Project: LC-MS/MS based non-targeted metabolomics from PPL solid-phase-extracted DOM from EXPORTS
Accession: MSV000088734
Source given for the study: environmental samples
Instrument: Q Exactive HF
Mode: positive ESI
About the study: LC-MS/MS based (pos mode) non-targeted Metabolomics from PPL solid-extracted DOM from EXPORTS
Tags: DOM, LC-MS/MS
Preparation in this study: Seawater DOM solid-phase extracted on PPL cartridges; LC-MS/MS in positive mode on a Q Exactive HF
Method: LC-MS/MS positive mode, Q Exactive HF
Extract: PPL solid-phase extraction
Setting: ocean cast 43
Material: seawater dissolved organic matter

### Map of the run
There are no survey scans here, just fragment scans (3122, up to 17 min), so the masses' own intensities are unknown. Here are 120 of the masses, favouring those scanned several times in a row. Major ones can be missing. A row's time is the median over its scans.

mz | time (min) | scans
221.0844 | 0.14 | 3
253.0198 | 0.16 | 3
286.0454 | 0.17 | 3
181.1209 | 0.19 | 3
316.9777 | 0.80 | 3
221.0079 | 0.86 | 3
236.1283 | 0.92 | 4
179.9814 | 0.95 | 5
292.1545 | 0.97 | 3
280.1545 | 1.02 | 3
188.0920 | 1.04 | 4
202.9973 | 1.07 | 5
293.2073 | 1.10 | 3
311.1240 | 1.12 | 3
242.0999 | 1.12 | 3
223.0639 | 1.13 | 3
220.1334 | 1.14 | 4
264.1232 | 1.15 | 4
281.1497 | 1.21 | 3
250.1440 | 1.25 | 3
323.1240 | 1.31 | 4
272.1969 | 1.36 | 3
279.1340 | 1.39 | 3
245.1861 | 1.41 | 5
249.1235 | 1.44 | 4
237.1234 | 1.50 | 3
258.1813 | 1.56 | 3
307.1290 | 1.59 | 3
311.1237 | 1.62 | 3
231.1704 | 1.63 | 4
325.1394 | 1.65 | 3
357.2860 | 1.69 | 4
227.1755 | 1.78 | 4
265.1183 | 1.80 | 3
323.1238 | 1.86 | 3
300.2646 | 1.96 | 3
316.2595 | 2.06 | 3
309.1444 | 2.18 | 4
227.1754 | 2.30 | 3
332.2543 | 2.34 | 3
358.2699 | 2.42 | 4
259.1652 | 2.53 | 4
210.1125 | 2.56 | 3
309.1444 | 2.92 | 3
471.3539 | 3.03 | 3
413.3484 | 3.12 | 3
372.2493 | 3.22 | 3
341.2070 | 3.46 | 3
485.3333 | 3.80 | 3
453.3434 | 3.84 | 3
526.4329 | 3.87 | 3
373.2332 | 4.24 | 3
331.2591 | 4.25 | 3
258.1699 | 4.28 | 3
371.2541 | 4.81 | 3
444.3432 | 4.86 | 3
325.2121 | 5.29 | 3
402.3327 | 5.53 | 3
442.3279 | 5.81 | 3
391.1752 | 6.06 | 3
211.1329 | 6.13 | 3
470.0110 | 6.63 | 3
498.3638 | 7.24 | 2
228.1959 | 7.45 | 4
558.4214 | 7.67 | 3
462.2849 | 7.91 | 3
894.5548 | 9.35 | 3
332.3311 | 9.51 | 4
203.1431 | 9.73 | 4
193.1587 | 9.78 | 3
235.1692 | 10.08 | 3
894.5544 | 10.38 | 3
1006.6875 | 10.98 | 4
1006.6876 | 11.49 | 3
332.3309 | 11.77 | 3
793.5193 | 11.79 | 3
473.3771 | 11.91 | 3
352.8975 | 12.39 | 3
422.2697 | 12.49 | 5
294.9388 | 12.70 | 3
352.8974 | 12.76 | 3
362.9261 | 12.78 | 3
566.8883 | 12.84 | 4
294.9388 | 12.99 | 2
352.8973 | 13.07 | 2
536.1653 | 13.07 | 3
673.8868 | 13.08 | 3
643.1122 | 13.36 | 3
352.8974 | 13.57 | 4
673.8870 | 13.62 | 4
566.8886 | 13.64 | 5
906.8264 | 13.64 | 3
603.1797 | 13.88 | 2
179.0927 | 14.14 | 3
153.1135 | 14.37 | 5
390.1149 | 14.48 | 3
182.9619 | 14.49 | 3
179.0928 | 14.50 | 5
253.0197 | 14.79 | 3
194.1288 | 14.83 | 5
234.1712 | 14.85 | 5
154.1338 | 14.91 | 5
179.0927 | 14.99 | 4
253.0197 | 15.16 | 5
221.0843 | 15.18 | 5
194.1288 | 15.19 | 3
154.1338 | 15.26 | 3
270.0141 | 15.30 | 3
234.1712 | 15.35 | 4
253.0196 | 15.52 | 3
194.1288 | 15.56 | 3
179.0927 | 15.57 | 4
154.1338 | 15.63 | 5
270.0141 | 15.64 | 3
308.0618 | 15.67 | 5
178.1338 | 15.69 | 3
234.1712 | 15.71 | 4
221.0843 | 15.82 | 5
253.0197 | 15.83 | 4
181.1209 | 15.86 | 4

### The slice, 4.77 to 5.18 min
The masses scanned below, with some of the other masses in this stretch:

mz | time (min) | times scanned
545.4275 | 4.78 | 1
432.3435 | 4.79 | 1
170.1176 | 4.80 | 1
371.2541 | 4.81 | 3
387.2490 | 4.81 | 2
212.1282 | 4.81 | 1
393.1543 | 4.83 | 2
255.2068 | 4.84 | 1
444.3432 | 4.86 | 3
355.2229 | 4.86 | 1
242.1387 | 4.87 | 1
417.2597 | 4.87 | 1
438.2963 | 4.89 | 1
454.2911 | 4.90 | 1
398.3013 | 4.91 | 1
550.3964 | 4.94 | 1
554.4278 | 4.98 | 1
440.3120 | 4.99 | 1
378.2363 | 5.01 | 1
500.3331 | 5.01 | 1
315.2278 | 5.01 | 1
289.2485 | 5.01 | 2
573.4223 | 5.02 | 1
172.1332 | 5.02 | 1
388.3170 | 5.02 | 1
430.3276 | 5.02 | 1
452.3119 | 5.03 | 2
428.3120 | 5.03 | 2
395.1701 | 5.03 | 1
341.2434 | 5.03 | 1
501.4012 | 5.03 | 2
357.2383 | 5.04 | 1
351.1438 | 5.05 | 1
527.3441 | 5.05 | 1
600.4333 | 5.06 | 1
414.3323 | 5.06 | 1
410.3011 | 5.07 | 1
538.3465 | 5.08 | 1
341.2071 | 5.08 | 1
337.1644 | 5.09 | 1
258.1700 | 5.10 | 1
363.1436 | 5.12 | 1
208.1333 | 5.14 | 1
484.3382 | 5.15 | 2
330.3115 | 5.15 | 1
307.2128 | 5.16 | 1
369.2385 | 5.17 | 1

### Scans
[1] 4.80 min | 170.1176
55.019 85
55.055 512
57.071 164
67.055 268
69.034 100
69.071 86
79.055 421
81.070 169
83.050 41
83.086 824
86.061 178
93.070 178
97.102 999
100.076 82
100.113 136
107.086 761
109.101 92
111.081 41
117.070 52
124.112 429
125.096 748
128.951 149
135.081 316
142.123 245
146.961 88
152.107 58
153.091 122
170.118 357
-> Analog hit: Azelaic acid | O=C(O)CCCCCCCC(=O)O | [M+H-H2O]+ | delta -0.9840 | +HN -O. 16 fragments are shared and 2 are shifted. That gives C9H16NO2+. The scaffold is a hypothesis.

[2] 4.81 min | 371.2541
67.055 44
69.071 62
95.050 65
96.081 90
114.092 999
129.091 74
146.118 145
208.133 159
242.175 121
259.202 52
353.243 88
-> Likely formula C19H34N2O5 ([M+H]+, ion C19H35N2O5+).

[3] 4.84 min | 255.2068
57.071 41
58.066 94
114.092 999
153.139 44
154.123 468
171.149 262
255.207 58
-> Ion formula C14H27N2O2+; adduct and structure open.

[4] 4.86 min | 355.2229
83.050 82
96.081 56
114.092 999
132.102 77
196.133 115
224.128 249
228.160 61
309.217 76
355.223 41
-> Ion formula C18H31N2O5+; adduct and structure open. Likely class: Fatty Acyls.

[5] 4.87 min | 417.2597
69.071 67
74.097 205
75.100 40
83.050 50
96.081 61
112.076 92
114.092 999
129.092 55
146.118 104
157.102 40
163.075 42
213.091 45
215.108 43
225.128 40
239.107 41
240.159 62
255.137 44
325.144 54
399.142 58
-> Likely formula C20H36N2O7 ([M+H]+, ion C20H37N2O7+).

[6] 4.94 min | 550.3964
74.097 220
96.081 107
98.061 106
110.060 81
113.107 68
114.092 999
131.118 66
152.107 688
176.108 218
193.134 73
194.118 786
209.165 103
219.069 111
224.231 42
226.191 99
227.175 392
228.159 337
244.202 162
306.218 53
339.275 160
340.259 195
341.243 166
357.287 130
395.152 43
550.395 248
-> Likely formula C29H51N5O5 ([M+H]+, ion C29H52N5O5+).

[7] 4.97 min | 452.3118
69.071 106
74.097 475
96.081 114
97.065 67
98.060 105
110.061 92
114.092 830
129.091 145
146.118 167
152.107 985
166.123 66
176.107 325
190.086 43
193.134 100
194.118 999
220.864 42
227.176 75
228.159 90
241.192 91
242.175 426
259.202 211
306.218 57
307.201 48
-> Likely formula C24H41N3O5 ([M+H]+, ion C24H42N3O5+).

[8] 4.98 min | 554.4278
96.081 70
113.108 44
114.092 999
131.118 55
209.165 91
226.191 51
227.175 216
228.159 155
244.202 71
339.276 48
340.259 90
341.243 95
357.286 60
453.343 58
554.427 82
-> Likely formula C29H55N5O5 ([M+H]+, ion C29H56N5O5+).

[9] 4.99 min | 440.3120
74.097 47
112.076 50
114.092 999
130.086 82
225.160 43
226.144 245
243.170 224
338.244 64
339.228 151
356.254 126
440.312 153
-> Ion formula C23H42N3O5+; adduct and structure open.

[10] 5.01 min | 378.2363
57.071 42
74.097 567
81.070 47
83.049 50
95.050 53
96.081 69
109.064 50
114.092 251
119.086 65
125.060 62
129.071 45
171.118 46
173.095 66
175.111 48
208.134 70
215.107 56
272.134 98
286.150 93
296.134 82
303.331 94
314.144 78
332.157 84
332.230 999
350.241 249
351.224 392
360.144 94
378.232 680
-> Small ions: 125.060 C7H9O2+, 119.086 C9H11+, 114.092 C6H12NO+, 96.081 C6H10N+, 74.097 C4H12N+. Formula: undetermined. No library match.

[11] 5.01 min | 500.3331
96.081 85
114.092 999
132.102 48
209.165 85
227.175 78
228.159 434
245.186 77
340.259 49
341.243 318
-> Likely formula C25H45N3O7 ([M+H]+, ion C25H46N3O7+).
Chance of each structure for C25H45N3O7 [M+H]+:
  COC(=O)CCCCC(=O)NCCCCCC(=O)NCCCCCC(=O)NCCCCCC(=O)O (in silico) 13%
  not listed 87%

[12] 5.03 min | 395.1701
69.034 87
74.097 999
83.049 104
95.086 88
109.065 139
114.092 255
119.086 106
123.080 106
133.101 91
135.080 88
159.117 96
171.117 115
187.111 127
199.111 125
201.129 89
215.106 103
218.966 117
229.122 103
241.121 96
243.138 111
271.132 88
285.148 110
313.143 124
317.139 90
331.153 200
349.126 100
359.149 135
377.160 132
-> Mass differences fit H2O to 377.160, 2 H2O to 359.149, C6H12O6 to 215.106. Likely formula C20H26O8 ([M+H]+, ion C20H27O8+).

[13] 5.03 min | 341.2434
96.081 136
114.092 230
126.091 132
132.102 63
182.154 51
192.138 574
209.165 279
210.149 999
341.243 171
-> Likely formula C18H32N2O4 ([M+H]+, ion C18H33N2O4+).

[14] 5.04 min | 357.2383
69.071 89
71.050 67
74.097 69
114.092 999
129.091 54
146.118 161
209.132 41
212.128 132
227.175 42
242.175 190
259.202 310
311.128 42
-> Likely formula C18H32N2O5 ([M+H]+, ion C18H33N2O5+).
Chance of each structure for C18H32N2O5 [M+H]+:
  COC(=O)CCCCCNC(=O)CCCCCNC(=O)CCC(C)=O (in silico) 10%
  not listed 90%

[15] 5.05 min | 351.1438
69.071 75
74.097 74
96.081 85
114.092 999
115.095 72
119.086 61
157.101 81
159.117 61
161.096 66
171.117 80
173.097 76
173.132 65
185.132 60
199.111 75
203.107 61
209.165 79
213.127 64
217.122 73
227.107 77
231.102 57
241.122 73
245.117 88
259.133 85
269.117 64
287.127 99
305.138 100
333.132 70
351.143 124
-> Mass differences fit CH2O2 to 305.138. Ion formula C18H23O7+; adduct and structure open. A better scan would help confirm this. Much of the strong signal is not assigned to this ion.

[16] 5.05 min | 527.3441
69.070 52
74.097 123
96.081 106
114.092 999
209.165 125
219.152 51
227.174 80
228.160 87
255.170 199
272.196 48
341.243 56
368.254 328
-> Tentative composition C26H47N4O7+. This ion alone may not settle the call.

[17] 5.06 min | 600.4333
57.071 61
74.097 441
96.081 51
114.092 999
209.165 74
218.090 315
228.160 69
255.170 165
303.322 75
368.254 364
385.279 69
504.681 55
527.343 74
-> Small ions: 114.092 C6H12NO+, 96.081 C6H10N+, 74.097 C4H12N+. Formula: undetermined. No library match.

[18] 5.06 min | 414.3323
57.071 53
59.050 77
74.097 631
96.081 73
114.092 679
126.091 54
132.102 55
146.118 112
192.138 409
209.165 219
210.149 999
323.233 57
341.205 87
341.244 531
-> Small ions: 146.118 C7H16NO2+, 114.092 C6H12NO+, 96.081 C6H10N+, 74.097 C4H12N+, 59.050 C3H7O+. Formula: undetermined. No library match.

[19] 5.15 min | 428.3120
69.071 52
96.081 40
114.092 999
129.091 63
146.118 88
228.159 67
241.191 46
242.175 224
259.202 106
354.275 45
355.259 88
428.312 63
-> Likely formula C22H41N3O5 ([M+H]+, ion C22H42N3O5+).
Chance of each structure for C22H41N3O5 [M+H]+:
  CCC(=O)NCCCCCC(=O)NCCCCCC(=O)NCCCCCC(=O)OC (in silico) 17%
  not listed 83%

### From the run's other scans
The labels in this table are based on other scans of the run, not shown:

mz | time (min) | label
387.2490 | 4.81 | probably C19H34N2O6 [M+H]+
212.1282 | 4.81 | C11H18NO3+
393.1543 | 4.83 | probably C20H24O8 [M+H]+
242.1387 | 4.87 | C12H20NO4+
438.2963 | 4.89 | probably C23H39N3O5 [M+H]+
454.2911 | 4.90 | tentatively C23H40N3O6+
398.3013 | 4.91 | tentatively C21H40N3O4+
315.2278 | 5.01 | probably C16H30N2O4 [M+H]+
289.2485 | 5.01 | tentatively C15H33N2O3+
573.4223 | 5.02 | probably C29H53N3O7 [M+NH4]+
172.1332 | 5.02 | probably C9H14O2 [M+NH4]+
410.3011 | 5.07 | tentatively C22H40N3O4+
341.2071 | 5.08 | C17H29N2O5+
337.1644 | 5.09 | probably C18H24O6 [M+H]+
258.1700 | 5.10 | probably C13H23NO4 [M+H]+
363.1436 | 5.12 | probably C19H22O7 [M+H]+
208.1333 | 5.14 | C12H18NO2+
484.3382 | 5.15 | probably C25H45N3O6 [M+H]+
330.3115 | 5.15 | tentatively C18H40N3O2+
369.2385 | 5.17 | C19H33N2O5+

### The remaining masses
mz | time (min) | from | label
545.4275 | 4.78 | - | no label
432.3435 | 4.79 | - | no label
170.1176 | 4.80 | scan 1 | C9H16NO2+
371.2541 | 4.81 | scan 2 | probably C19H34N2O5 [M+H]+
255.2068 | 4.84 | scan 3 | C14H27N2O2+
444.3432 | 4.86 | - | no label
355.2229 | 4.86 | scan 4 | C18H31N2O5+
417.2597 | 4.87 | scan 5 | probably C20H36N2O7 [M+H]+
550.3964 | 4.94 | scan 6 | probably C29H51N5O5 [M+H]+
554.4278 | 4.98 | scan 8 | probably C29H55N5O5 [M+H]+
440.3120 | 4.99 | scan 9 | C23H42N3O5+
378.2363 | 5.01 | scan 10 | no label
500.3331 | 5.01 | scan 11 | probably C25H45N3O7 [M+H]+
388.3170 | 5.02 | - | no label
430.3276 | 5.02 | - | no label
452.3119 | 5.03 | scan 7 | probably C24H41N3O5 [M+H]+
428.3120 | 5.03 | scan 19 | probably C22H41N3O5 [M+H]+
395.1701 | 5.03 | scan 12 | probably C20H26O8 [M+H]+
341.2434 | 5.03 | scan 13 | probably C18H32N2O4 [M+H]+
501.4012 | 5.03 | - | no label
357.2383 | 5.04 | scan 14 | probably C18H32N2O5 [M+H]+
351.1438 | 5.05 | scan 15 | probably C18H23O7+ (the spectrum may be mixed)
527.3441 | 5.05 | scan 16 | tentatively C26H47N4O7+
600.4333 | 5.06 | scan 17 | no label
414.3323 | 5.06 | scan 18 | no label
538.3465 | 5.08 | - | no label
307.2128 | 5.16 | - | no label